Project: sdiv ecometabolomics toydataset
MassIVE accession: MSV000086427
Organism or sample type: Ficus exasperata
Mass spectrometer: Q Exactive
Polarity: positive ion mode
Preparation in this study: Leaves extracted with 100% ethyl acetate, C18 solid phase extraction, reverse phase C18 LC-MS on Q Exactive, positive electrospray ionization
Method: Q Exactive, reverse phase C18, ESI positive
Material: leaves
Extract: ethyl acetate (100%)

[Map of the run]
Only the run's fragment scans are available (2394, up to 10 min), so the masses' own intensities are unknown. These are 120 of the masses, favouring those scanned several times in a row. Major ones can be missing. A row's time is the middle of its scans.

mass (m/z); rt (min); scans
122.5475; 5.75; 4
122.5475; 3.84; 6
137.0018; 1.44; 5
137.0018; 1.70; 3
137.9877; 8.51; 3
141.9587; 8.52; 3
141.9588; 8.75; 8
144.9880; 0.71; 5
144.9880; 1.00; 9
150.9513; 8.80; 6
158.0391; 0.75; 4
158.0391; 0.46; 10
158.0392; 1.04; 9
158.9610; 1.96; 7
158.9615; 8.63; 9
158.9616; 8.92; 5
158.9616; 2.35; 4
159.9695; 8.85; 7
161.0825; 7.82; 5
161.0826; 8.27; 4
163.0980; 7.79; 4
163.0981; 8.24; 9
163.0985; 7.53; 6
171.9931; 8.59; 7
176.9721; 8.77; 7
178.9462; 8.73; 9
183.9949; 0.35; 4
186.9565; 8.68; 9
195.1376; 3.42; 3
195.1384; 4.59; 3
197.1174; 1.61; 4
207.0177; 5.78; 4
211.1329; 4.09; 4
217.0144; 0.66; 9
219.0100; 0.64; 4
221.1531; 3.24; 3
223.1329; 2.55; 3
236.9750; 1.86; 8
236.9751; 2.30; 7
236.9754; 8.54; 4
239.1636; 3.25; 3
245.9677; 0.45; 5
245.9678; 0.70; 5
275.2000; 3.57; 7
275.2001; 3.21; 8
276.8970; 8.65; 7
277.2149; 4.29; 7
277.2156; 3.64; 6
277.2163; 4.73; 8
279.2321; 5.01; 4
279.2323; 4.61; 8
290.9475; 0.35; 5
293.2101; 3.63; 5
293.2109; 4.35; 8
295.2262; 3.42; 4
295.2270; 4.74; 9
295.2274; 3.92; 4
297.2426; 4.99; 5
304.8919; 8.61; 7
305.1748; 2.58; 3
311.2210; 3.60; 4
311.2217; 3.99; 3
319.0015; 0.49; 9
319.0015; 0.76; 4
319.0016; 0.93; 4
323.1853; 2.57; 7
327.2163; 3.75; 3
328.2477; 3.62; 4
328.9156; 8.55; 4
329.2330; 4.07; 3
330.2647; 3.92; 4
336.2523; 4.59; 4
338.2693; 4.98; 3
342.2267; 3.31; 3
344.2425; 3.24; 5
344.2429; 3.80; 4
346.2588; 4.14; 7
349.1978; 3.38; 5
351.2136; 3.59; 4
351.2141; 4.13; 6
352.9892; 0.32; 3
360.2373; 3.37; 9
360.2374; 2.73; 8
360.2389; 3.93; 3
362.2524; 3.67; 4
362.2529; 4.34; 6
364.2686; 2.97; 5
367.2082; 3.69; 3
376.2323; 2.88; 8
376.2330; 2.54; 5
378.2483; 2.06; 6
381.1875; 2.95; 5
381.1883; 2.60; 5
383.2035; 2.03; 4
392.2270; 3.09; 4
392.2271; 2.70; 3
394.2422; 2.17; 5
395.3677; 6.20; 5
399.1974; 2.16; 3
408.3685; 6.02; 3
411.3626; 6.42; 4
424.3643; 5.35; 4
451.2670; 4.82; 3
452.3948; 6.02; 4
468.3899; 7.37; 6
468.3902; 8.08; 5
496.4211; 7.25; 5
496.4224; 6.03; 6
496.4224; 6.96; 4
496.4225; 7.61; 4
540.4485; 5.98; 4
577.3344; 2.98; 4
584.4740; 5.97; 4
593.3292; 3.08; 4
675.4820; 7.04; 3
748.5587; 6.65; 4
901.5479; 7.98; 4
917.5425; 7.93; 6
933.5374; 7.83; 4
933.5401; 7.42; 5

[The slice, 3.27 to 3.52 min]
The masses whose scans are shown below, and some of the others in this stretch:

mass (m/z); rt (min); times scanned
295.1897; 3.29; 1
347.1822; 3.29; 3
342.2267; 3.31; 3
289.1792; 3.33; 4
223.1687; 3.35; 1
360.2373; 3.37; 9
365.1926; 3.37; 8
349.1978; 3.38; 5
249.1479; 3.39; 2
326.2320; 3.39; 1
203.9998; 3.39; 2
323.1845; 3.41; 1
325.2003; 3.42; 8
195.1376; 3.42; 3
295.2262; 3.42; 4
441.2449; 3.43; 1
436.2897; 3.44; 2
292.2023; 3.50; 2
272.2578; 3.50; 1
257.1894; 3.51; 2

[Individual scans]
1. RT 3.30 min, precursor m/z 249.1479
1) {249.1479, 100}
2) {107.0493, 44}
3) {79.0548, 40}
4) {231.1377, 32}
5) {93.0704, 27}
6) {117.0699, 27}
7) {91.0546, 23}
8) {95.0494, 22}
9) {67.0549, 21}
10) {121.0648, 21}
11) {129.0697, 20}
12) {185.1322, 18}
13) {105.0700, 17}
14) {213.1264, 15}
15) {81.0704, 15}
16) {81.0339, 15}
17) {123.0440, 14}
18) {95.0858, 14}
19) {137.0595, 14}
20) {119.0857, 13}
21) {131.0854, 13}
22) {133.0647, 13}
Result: Ion formula C15H21O3+; adduct and structure open.
Peak assignments: m/z 67.0549 C5H7+; m/z 79.0548 C6H7+; m/z 81.0339 C5H5O+; m/z 81.0704 C6H9+; m/z 91.0546 C7H7+; m/z 93.0704 C7H9+; m/z 95.0494 C6H7O+; m/z 95.0858 C7H11+; m/z 105.0700 C8H9+; m/z 107.0493 C7H7O+; m/z 117.0699 C9H9+; m/z 119.0857 C9H11+; m/z 121.0648 C8H9O+; m/z 123.0440 C7H7O2+; m/z 129.0697 C10H9+; m/z 131.0854 C10H11+; m/z 133.0647 C9H9O+; m/z 137.0595 C8H9O2+; m/z 185.1322 C14H17+ loss of CH2O2 + H2O; m/z 213.1264 C15H17O+ loss of 2 H2O; m/z 231.1377 C15H19O2+ loss of H2O; m/z 249.1479 C15H21O3+ (precursor)

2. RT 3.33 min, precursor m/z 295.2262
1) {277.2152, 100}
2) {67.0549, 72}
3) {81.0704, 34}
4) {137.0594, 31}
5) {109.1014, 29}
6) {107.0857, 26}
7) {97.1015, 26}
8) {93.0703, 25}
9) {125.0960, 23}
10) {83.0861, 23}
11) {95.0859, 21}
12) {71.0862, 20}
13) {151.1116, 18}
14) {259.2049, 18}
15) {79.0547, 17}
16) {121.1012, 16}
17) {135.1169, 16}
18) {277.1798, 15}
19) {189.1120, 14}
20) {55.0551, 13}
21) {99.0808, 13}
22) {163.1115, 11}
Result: Ion formula C18H31O3+; adduct and structure open.
Peak assignments: m/z 55.0551 C4H7+; m/z 67.0549 C5H7+; m/z 71.0862 C5H11+; m/z 79.0547 C6H7+; m/z 81.0704 C6H9+; m/z 83.0861 C6H11+; m/z 93.0703 C7H9+; m/z 95.0859 C7H11+; m/z 97.1015 C7H13+; m/z 99.0808 C6H11O+; m/z 107.0857 C8H11+; m/z 109.1014 C8H13+; m/z 121.1012 C9H13+; m/z 125.0960 C8H13O+; m/z 135.1169 C10H15+; m/z 137.0594 C8H9O2+; m/z 151.1116 C10H15O+; m/z 163.1115 C11H15O+; m/z 259.2049 C18H27O+ loss of 2 H2O; m/z 277.2152 C18H29O2+ loss of H2O

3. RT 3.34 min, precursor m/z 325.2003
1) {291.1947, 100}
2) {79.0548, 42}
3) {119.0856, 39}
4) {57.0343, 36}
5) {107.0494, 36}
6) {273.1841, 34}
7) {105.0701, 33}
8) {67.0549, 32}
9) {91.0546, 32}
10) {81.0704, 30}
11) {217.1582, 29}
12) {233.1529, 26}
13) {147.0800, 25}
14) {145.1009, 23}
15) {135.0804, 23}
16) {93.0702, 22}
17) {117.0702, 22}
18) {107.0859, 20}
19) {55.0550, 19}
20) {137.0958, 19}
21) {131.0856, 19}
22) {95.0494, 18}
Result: Ion formula C18H29O5+; adduct and structure open.
Peak assignments: m/z 55.0550 C4H7+; m/z 57.0343 C3H5O+; m/z 67.0549 C5H7+; m/z 79.0548 C6H7+; m/z 81.0704 C6H9+; m/z 91.0546 C7H7+; m/z 93.0702 C7H9+; m/z 95.0494 C6H7O+; m/z 105.0701 C8H9+; m/z 107.0494 C7H7O+; m/z 107.0859 C8H11+; m/z 117.0702 C9H9+; m/z 119.0856 C9H11+; m/z 131.0856 C10H11+; m/z 135.0804 C9H11O+; m/z 137.0958 C9H13O+; m/z 145.1009 C11H13+; m/z 147.0800 C10H11O+; m/z 217.1582 C15H21O+; m/z 233.1529 C15H21O2+ loss of C3H8O3

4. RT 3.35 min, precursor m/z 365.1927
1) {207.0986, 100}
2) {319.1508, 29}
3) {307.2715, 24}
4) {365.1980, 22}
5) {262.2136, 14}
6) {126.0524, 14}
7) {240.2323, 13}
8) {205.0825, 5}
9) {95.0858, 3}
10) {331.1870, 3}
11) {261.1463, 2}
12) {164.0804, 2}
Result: Tentative composition C18H30NaO6+. A better scan would help confirm this.
Peak assignments: m/z 205.0825 C10H14NaO3+; m/z 207.0986 C10H16NaO3+; m/z 319.1508 C16H24NaO5+ loss of C2H6O; m/z 365.1980 C18H30NaO6+ (precursor)

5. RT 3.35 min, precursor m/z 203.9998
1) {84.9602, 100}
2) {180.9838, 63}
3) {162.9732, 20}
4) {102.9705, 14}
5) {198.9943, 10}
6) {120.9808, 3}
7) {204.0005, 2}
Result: Likely inorganic or metal-containing ion.

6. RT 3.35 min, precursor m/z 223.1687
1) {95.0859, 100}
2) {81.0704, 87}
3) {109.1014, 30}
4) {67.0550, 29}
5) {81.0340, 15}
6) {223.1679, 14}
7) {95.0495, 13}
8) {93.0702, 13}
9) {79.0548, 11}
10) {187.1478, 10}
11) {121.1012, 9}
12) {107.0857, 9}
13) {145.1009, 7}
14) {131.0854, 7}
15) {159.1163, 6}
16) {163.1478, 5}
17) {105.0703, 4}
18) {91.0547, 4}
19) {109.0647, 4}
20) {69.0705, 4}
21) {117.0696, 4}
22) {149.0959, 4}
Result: Ion formula C14H23O2+; adduct and structure open. A better scan would help confirm this.
Peak assignments: m/z 67.0550 C5H7+; m/z 79.0548 C6H7+; m/z 81.0340 C5H5O+; m/z 81.0704 C6H9+; m/z 91.0547 C7H7+; m/z 93.0702 C7H9+; m/z 95.0495 C6H7O+; m/z 95.0859 C7H11+; m/z 105.0703 C8H9+; m/z 107.0857 C8H11+; m/z 109.0647 C7H9O+; m/z 109.1014 C8H13+; m/z 121.1012 C9H13+; m/z 145.1009 C11H13+; m/z 159.1163 C12H15+; m/z 163.1478 C12H19+ loss of C2H4O2; m/z 187.1478 C14H19+ loss of 2 H2O; m/z 223.1679 C14H23O2+ (precursor)

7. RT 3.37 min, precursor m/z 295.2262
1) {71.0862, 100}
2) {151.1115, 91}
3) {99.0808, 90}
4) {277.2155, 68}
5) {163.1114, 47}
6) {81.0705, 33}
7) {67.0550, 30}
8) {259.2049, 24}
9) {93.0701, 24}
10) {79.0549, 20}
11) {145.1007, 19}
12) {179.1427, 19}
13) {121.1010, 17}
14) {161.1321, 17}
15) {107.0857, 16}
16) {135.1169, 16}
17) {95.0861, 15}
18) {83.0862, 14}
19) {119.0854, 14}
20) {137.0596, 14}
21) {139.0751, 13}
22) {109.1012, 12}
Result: Tentative composition C18H31O3+.
Peak assignments: m/z 67.0550 C5H7+; m/z 71.0862 C5H11+; m/z 79.0549 C6H7+; m/z 81.0705 C6H9+; m/z 83.0862 C6H11+; m/z 93.0701 C7H9+; m/z 95.0861 C7H11+; m/z 99.0808 C6H11O+; m/z 107.0857 C8H11+; m/z 109.1012 C8H13+; m/z 119.0854 C9H11+; m/z 121.1010 C9H13+; m/z 135.1169 C10H15+; m/z 137.0596 C8H9O2+; m/z 139.0751 C8H11O2+; m/z 145.1007 C11H13+; m/z 151.1115 C10H15O+; m/z 161.1321 C12H17+; m/z 163.1114 C11H15O+; m/z 179.1427 C12H19O+; m/z 259.2049 C18H27O+ loss of 2 H2O; m/z 277.2155 C18H29O2+ loss of H2O

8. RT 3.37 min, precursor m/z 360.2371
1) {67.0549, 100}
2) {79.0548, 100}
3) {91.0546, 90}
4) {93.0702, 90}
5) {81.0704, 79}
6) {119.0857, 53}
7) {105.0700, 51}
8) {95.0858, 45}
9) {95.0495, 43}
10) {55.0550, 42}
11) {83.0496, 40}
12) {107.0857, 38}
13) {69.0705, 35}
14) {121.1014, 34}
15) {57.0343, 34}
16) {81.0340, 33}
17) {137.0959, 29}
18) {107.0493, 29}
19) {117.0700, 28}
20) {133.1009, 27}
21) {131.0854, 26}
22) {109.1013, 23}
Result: C18H34NO6+; most likely C18H30O6 as [M+NH4]+. No structure assigned.
Peak assignments: m/z 55.0550 C4H7+; m/z 57.0343 C3H5O+; m/z 67.0549 C5H7+; m/z 69.0705 C5H9+; m/z 79.0548 C6H7+; m/z 81.0340 C5H5O+; m/z 81.0704 C6H9+; m/z 83.0496 C5H7O+; m/z 91.0546 C7H7+; m/z 93.0702 C7H9+; m/z 95.0495 C6H7O+; m/z 95.0858 C7H11+; m/z 105.0700 C8H9+; m/z 107.0493 C7H7O+; m/z 107.0857 C8H11+; m/z 109.1013 C8H13+; m/z 117.0700 C9H9+; m/z 119.0857 C9H11+; m/z 121.1014 C9H13+; m/z 131.0854 C10H11+; m/z 133.1009 C10H13+; m/z 137.0959 C9H13O+

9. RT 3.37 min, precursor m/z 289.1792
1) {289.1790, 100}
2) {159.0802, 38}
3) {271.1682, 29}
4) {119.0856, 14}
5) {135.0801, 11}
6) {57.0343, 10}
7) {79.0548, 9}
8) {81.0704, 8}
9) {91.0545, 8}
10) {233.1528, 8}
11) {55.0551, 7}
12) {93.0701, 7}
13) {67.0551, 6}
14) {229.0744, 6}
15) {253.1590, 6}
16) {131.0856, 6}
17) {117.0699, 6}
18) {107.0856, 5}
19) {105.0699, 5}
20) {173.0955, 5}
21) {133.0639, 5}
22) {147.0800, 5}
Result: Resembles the [M+H-H2O]+ spectrum of FA 18:4;O (m/z 275.2006); the precursor differs by +O -H2. Ion formula C18H25O3+. The link is tentative.
Peak assignments: m/z 55.0551 C4H7+; m/z 57.0343 C3H5O+; m/z 67.0551 C5H7+; m/z 79.0548 C6H7+; m/z 81.0704 C6H9+; m/z 91.0545 C7H7+; m/z 93.0701 C7H9+; m/z 105.0699 C8H9+; m/z 107.0856 C8H11+; m/z 117.0699 C9H9+; m/z 119.0856 C9H11+; m/z 131.0856 C10H11+; m/z 133.0639 C9H9O+; m/z 135.0801 C9H11O+; m/z 147.0800 C10H11O+; m/z 159.0802 C11H11O+; m/z 173.0955 C12H13O+; m/z 233.1528 C15H21O2+ loss of C3H4O; m/z 271.1682 C18H23O2+ loss of H2O; m/z 289.1790 C18H25O3+ (precursor)

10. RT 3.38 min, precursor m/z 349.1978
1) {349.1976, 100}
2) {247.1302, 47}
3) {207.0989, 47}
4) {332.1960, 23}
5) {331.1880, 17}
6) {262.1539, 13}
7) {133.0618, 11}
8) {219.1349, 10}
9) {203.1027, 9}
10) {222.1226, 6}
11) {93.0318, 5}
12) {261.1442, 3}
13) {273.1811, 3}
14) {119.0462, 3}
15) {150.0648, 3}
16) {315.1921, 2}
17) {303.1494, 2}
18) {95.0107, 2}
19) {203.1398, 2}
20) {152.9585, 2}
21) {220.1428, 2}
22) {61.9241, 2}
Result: C18H30NaO5+; most likely C18H30O5 as [M+Na]+. No structure assigned.
Peak assignments: m/z 93.0318 C4H6NaO+; m/z 95.0107 C3H4NaO2+; m/z 119.0462 C6H8NaO+; m/z 133.0618 C7H10NaO+; m/z 203.1027 C11H16NaO2+; m/z 203.1398 C12H20NaO+; m/z 207.0989 C10H16NaO3+; m/z 219.1349 C12H20NaO2+; m/z 247.1302 C13H20NaO3+; m/z 261.1442 C14H22NaO3+ loss of C4H8O2; m/z 273.1811 C16H26NaO2+ loss of C2H4O3; m/z 331.1880 C18H28NaO4+ loss of H2O; m/z 349.1976 C18H30NaO5+ (precursor)

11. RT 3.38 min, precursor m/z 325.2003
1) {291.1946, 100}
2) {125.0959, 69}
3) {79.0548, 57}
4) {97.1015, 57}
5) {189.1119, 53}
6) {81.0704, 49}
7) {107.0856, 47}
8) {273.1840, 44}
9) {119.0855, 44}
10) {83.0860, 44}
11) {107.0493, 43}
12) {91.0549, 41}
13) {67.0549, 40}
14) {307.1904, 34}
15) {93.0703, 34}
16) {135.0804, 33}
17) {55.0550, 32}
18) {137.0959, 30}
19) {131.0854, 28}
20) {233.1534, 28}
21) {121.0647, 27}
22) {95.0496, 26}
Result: Appears at about the same time as scan 8, and the two masses fit one molecule, C18H30O6, as [M+NH4]+ there and [M+H-H2O]+ here. So this ion is probably C18H29O5+.
Peak assignments: m/z 55.0550 C4H7+; m/z 67.0549 C5H7+; m/z 79.0548 C6H7+; m/z 81.0704 C6H9+; m/z 83.0860 C6H11+; m/z 91.0549 C7H7+; m/z 93.0703 C7H9+; m/z 95.0496 C6H7O+; m/z 97.1015 C7H13+; m/z 107.0493 C7H7O+; m/z 107.0856 C8H11+; m/z 119.0855 C9H11+; m/z 121.0647 C8H9O+; m/z 125.0959 C8H13O+; m/z 131.0854 C10H11+; m/z 135.0804 C9H11O+; m/z 137.0959 C9H13O+; m/z 189.1119 C9H17O4+; m/z 233.1534 C15H21O2+ loss of C3H8O3; m/z 307.1904 C18H27O4+ loss of H2O

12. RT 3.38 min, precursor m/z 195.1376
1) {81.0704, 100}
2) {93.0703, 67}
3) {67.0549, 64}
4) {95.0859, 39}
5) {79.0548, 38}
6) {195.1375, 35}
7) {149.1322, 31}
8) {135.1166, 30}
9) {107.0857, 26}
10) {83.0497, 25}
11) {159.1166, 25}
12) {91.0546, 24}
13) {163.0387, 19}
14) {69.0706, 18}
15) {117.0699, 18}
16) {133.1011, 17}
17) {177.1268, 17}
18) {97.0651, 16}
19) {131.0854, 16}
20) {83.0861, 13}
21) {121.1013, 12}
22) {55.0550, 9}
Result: Ion formula C12H19O2+; adduct and structure open.
Peak assignments: m/z 55.0550 C4H7+; m/z 67.0549 C5H7+; m/z 69.0706 C5H9+; m/z 79.0548 C6H7+; m/z 81.0704 C6H9+; m/z 83.0497 C5H7O+; m/z 83.0861 C6H11+; m/z 91.0546 C7H7+; m/z 93.0703 C7H9+; m/z 95.0859 C7H11+; m/z 97.0651 C6H9O+ loss of C6H10O; m/z 107.0857 C8H11+ loss of C4H8O2; m/z 117.0699 C9H9+; m/z 121.1013 C9H13+ loss of C3H6O2; m/z 131.0854 C10H11+; m/z 133.1011 C10H13+ loss of C2H6O2; m/z 135.1166 C10H15+ loss of C2H4O2; m/z 149.1322 C11H17+ loss of CH2O2; m/z 159.1166 C12H15+ loss of 2 H2O; m/z 177.1268 C12H17O+ loss of H2O; m/z 195.1375 C12H19O2+ (precursor)

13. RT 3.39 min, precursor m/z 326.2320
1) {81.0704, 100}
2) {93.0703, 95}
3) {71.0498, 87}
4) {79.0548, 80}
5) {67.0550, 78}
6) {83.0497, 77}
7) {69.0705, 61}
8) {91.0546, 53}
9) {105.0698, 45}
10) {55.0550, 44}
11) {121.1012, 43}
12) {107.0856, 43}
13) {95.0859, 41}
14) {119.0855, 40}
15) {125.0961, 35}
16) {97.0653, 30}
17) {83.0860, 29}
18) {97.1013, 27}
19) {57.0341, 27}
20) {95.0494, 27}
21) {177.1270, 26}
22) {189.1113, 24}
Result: C18H32NO4+; most likely C18H28O4 as [M+NH4]+. No structure assigned.
Peak assignments: m/z 55.0550 C4H7+; m/z 57.0341 C3H5O+; m/z 67.0550 C5H7+; m/z 69.0705 C5H9+; m/z 71.0498 C4H7O+; m/z 79.0548 C6H7+; m/z 81.0704 C6H9+; m/z 83.0497 C5H7O+; m/z 83.0860 C6H11+; m/z 91.0546 C7H7+; m/z 93.0703 C7H9+; m/z 95.0494 C6H7O+; m/z 95.0859 C7H11+; m/z 97.0653 C6H9O+; m/z 97.1013 C7H13+; m/z 105.0698 C8H9+; m/z 107.0856 C8H11+; m/z 119.0855 C9H11+; m/z 121.1012 C9H13+; m/z 125.0961 C8H13O+; m/z 177.1270 C12H17O+; m/z 189.1113 C9H17O4+

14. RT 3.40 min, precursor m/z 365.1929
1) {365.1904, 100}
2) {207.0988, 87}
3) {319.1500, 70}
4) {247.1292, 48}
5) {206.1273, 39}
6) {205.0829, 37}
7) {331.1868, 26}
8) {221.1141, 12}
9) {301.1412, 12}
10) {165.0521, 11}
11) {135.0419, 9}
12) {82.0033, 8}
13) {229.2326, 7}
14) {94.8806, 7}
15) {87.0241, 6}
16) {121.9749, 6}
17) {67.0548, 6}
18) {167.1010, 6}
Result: C18H30NaO6+; most likely C18H30O6 as [M+Na]+. No structure assigned.
Peak assignments: m/z 67.0548 C5H7+; m/z 135.0419 C6H8NaO2+; m/z 165.0521 C7H10NaO3+; m/z 205.0829 C10H14NaO3+; m/z 207.0988 C10H16NaO3+; m/z 221.1141 C11H18NaO3+; m/z 247.1292 C13H20NaO3+; m/z 319.1500 C16H24NaO5+ loss of C2H6O; m/z 365.1904 C18H30NaO6+ (precursor)

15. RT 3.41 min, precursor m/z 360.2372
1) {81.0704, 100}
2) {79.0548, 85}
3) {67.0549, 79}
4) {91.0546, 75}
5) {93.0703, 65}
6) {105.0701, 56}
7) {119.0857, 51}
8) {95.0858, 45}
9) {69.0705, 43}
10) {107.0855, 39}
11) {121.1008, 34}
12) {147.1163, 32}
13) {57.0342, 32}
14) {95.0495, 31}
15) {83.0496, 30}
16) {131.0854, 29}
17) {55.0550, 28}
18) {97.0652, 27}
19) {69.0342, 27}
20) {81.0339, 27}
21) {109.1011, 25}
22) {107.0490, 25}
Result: C18H34NO6+; most likely C18H30O6 as [M+NH4]+. No structure assigned.
Peak assignments: m/z 55.0550 C4H7+; m/z 57.0342 C3H5O+; m/z 67.0549 C5H7+; m/z 69.0342 C4H5O+; m/z 69.0705 C5H9+; m/z 79.0548 C6H7+; m/z 81.0339 C5H5O+; m/z 81.0704 C6H9+; m/z 83.0496 C5H7O+; m/z 91.0546 C7H7+; m/z 93.0703 C7H9+; m/z 95.0495 C6H7O+; m/z 95.0858 C7H11+; m/z 97.0652 C6H9O+; m/z 105.0701 C8H9+; m/z 107.0490 C7H7O+; m/z 107.0855 C8H11+; m/z 109.1011 C8H13+; m/z 119.0857 C9H11+; m/z 121.1008 C9H13+; m/z 131.0854 C10H11+; m/z 147.1163 C11H15+

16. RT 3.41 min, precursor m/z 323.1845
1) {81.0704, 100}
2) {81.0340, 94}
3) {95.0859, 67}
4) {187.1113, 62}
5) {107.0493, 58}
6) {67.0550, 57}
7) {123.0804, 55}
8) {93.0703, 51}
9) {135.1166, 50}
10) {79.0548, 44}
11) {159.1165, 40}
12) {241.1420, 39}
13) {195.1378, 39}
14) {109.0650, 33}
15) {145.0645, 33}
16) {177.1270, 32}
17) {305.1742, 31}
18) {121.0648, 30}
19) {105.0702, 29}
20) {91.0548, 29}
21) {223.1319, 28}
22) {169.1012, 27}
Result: C18H27O5+; most likely C18H26O5 as [M+H]+. No structure assigned.
Peak assignments: m/z 67.0550 C5H7+; m/z 79.0548 C6H7+; m/z 81.0340 C5H5O+; m/z 81.0704 C6H9+; m/z 91.0548 C7H7+; m/z 93.0703 C7H9+; m/z 95.0859 C7H11+; m/z 105.0702 C8H9+; m/z 107.0493 C7H7O+; m/z 109.0650 C7H9O+; m/z 121.0648 C8H9O+; m/z 123.0804 C8H11O+; m/z 135.1166 C10H15+; m/z 145.0645 C10H9O+; m/z 159.1165 C12H15+; m/z 169.1012 C13H13+; m/z 177.1270 C12H17O+; m/z 187.1113 C13H15O+; m/z 195.1378 C12H19O2+; m/z 223.1319 C13H19O3+; m/z 241.1420 C13H21O4+ loss of C5H6O; m/z 305.1742 C18H25O4+ loss of H2O

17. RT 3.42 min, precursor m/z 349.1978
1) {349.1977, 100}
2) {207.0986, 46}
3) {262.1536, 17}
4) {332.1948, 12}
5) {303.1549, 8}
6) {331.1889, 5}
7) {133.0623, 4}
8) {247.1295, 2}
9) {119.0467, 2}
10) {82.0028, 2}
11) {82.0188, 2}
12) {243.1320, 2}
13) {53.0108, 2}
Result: C18H30NaO5+; most likely C18H30O5 as [M+Na]+. No structure assigned.
Peak assignments: m/z 119.0467 C6H8NaO+; m/z 133.0623 C7H10NaO+; m/z 207.0986 C10H16NaO3+; m/z 247.1295 C13H20NaO3+; m/z 303.1549 C16H24NaO4+ loss of C2H6O; m/z 331.1889 C18H28NaO4+ loss of H2O; m/z 349.1977 C18H30NaO5+ (precursor)

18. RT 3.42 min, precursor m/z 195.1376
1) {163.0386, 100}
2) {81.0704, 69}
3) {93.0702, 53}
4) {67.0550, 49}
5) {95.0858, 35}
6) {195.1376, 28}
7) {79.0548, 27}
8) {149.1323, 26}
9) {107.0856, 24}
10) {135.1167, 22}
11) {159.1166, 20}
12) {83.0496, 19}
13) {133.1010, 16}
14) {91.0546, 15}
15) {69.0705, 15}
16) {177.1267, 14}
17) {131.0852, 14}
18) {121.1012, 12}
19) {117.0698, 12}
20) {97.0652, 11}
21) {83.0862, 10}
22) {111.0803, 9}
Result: Ion formula C12H19O2+; adduct and structure open.
Peak assignments: m/z 67.0550 C5H7+; m/z 69.0705 C5H9+; m/z 79.0548 C6H7+; m/z 81.0704 C6H9+; m/z 83.0496 C5H7O+; m/z 83.0862 C6H11+; m/z 91.0546 C7H7+; m/z 93.0702 C7H9+; m/z 95.0858 C7H11+; m/z 97.0652 C6H9O+ loss of C6H10O; m/z 107.0856 C8H11+ loss of C4H8O2; m/z 111.0803 C7H11O+ loss of C5H8O; m/z 117.0698 C9H9+; m/z 121.1012 C9H13+ loss of C3H6O2; m/z 131.0852 C10H11+; m/z 133.1010 C10H13+ loss of C2H6O2; m/z 135.1167 C10H15+ loss of C2H4O2; m/z 149.1323 C11H17+ loss of CH2O2; m/z 159.1166 C12H15+ loss of 2 H2O; m/z 177.1267 C12H17O+ loss of H2O; m/z 195.1376 C12H19O2+ (precursor)

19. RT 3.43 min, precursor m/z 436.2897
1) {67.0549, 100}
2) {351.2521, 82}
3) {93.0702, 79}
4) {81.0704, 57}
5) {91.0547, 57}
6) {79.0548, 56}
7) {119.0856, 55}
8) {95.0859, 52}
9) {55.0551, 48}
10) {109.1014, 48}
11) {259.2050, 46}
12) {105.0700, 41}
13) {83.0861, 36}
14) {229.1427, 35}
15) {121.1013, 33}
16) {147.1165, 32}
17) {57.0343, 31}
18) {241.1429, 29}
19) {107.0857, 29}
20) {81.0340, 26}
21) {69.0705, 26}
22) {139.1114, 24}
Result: Formula only (level 4): C21H38O8, [M+NH4]+.
Peak assignments: m/z 55.0551 C4H7+; m/z 57.0343 C3H5O+; m/z 67.0549 C5H7+; m/z 69.0705 C5H9+; m/z 79.0548 C6H7+; m/z 81.0340 C5H5O+; m/z 81.0704 C6H9+; m/z 83.0861 C6H11+; m/z 91.0547 C7H7+; m/z 93.0702 C7H9+; m/z 95.0859 C7H11+; m/z 105.0700 C8H9+; m/z 107.0857 C8H11+; m/z 109.1014 C8H13+; m/z 119.0856 C9H11+; m/z 121.1013 C9H13+; m/z 139.1114 C9H15O+; m/z 147.1165 C11H15+; m/z 229.1427 C12H21O4+; m/z 259.2050 C18H27O+

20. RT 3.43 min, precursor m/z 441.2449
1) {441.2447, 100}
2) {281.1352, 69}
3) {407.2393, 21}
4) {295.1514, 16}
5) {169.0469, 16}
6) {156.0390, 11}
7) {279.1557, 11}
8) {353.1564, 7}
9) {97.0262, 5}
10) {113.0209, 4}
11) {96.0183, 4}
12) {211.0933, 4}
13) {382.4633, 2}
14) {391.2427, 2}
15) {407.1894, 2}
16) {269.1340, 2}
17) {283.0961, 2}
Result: Elutes with scan 19, and together they fit one molecule, C21H38O8, as [M+NH4]+ there and [M+Na]+ here. That would make the ion C21H38NaO8+.
Peak assignments: m/z 97.0262 C3H6NaO2+; m/z 113.0209 C3H6NaO3+; m/z 169.0469 C6H10NaO4+; m/z 211.0933 C9H16NaO4+; m/z 279.1557 C14H24NaO4+; m/z 281.1352 C13H22NaO5+; m/z 295.1514 C14H24NaO5+; m/z 353.1564 C16H26NaO7+ loss of C5H12O; m/z 441.2447 C21H38NaO8+ (precursor)

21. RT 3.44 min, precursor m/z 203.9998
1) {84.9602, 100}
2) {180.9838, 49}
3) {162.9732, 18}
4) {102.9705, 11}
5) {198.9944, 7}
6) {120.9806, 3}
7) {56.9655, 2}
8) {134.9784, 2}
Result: Likely inorganic or metal-containing ion.

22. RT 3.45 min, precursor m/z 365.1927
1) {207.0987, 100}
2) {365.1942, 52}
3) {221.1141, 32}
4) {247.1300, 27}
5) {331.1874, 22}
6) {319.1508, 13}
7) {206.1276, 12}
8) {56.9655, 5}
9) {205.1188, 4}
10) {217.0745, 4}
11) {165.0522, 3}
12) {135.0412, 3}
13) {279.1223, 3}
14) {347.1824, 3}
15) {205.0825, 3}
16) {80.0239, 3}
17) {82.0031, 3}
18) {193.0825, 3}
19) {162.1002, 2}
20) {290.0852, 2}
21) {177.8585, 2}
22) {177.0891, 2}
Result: C18H30NaO6+; most likely C18H30O6 as [M+Na]+. No structure assigned.
Peak assignments: m/z 205.1188 C11H18NaO2+; m/z 207.0987 C10H16NaO3+; m/z 221.1141 C11H18NaO3+; m/z 247.1300 C13H20NaO3+; m/z 319.1508 C16H24NaO5+ loss of C2H6O; m/z 365.1942 C18H30NaO6+ (precursor)

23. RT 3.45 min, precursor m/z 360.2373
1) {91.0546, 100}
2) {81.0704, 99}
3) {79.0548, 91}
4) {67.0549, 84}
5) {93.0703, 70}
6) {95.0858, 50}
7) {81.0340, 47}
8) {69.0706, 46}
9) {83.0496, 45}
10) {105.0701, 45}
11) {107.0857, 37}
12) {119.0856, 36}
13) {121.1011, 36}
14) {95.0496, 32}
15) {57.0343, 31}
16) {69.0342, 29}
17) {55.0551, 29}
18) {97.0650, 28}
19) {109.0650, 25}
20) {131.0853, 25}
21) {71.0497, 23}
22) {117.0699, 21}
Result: C18H34NO6+; most likely C18H30O6 as [M+NH4]+. No structure assigned.
Peak assignments: m/z 55.0551 C4H7+; m/z 57.0343 C3H5O+; m/z 67.0549 C5H7+; m/z 69.0342 C4H5O+; m/z 69.0706 C5H9+; m/z 71.0497 C4H7O+; m/z 79.0548 C6H7+; m/z 81.0340 C5H5O+; m/z 81.0704 C6H9+; m/z 83.0496 C5H7O+; m/z 91.0546 C7H7+; m/z 93.0703 C7H9+; m/z 95.0496 C6H7O+; m/z 95.0858 C7H11+; m/z 97.0650 C6H9O+; m/z 105.0701 C8H9+; m/z 107.0857 C8H11+; m/z 109.0650 C7H9O+; m/z 117.0699 C9H9+; m/z 119.0856 C9H11+; m/z 121.1011 C9H13+; m/z 131.0853 C10H11+

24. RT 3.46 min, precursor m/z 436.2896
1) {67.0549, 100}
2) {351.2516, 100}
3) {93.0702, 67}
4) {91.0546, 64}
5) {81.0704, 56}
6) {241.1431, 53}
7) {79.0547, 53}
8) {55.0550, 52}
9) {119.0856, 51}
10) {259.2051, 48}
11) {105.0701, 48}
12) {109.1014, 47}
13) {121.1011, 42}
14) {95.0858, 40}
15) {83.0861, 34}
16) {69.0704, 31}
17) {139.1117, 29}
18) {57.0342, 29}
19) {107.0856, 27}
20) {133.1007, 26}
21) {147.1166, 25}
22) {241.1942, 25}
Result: C21H42NO8+ fits the precursor's mass; [M+NH4]+ of C21H38O8. Structure not assigned.
Peak assignments: m/z 55.0550 C4H7+; m/z 57.0342 C3H5O+; m/z 67.0549 C5H7+; m/z 69.0704 C5H9+; m/z 79.0547 C6H7+; m/z 81.0704 C6H9+; m/z 83.0861 C6H11+; m/z 91.0546 C7H7+; m/z 93.0702 C7H9+; m/z 95.0858 C7H11+; m/z 105.0701 C8H9+; m/z 107.0856 C8H11+; m/z 109.1014 C8H13+; m/z 119.0856 C9H11+; m/z 121.1011 C9H13+; m/z 133.1007 C10H13+; m/z 139.1117 C9H15O+; m/z 147.1166 C11H15+; m/z 241.1942 C18H25+; m/z 259.2051 C18H27O+

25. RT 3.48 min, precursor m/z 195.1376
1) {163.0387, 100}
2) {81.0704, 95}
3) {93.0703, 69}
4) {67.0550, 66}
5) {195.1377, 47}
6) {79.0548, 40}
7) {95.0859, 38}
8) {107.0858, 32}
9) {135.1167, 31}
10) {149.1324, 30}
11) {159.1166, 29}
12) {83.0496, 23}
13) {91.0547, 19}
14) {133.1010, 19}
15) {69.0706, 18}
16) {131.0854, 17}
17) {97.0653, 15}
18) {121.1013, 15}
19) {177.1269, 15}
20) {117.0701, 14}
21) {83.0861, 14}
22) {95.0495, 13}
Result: Ion formula C12H19O2+; adduct and structure open.
Peak assignments: m/z 67.0550 C5H7+; m/z 69.0706 C5H9+; m/z 79.0548 C6H7+; m/z 81.0704 C6H9+; m/z 83.0496 C5H7O+; m/z 83.0861 C6H11+; m/z 91.0547 C7H7+; m/z 93.0703 C7H9+; m/z 95.0495 C6H7O+; m/z 95.0859 C7H11+; m/z 97.0653 C6H9O+ loss of C6H10O; m/z 107.0858 C8H11+ loss of C4H8O2; m/z 117.0701 C9H9+; m/z 121.1013 C9H13+ loss of C3H6O2; m/z 131.0854 C10H11+; m/z 133.1010 C10H13+ loss of C2H6O2; m/z 135.1167 C10H15+ loss of C2H4O2; m/z 149.1324 C11H17+ loss of CH2O2; m/z 159.1166 C12H15+ loss of 2 H2O; m/z 177.1269 C12H17O+ loss of H2O; m/z 195.1377 C12H19O2+ (precursor)

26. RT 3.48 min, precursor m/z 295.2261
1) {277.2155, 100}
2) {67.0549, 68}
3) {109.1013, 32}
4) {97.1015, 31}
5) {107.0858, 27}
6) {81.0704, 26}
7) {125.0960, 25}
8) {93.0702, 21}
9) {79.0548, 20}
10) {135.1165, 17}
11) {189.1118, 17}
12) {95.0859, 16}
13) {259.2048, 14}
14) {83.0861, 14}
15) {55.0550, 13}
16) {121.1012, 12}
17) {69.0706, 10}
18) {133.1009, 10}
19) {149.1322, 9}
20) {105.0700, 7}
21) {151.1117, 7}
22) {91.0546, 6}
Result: Ion formula C18H31O3+; adduct and structure open.
Peak assignments: m/z 55.0550 C4H7+; m/z 67.0549 C5H7+; m/z 69.0706 C5H9+; m/z 79.0548 C6H7+; m/z 81.0704 C6H9+; m/z 83.0861 C6H11+; m/z 91.0546 C7H7+; m/z 93.0702 C7H9+; m/z 95.0859 C7H11+; m/z 97.1015 C7H13+; m/z 105.0700 C8H9+; m/z 107.0858 C8H11+; m/z 109.1013 C8H13+; m/z 121.1012 C9H13+; m/z 125.0960 C8H13O+; m/z 133.1009 C10H13+; m/z 135.1165 C10H15+; m/z 149.1322 C11H17+; m/z 151.1117 C10H15O+; m/z 259.2048 C18H27O+ loss of 2 H2O; m/z 277.2155 C18H29O2+ loss of H2O

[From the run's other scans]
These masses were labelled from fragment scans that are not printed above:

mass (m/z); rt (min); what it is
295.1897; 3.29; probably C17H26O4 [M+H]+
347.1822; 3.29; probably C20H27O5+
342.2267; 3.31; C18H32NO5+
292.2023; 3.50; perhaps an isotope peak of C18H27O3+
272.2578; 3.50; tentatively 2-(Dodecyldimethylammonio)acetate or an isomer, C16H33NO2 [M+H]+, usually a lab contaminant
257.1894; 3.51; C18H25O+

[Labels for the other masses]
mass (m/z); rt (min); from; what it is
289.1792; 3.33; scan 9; C18H25O3+
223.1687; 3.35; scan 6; probably C14H23O2+
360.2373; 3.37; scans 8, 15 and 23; probably C18H30O6 [M+NH4]+
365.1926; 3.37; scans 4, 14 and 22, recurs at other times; probably C18H30O6 [M+Na]+ (perhaps background, or a peak's tail)
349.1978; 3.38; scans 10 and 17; probably C18H30O5 [M+Na]+
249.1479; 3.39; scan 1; C15H21O3+
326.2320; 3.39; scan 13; probably C18H28O4 [M+NH4]+
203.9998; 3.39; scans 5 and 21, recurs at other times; probably an inorganic or metal-containing ion (perhaps background, or a peak's tail)
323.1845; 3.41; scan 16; probably C18H26O5 [M+H]+
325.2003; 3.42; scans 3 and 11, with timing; probably [M+H-H2O]+ of the molecule that gives 360.2373 (C18H30O6)
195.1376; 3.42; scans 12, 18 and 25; C12H19O2+
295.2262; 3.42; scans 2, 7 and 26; C18H31O3+
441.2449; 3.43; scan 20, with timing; probably [M+Na]+ of the molecule that gives 436.2897 (C21H38O8)
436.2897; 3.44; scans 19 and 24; probably C21H38O8 [M+NH4]+

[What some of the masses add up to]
- At 3.37 min, 2 masses probably come from one molecule, C18H30O6: 360.2373 [M+NH4]+ and 325.2003 [M+H-H2O]+.
- At 3.44 min, 2 masses probably come from one molecule, C21H38O8: 436.2897 [M+NH4]+ and 441.2449 [M+Na]+.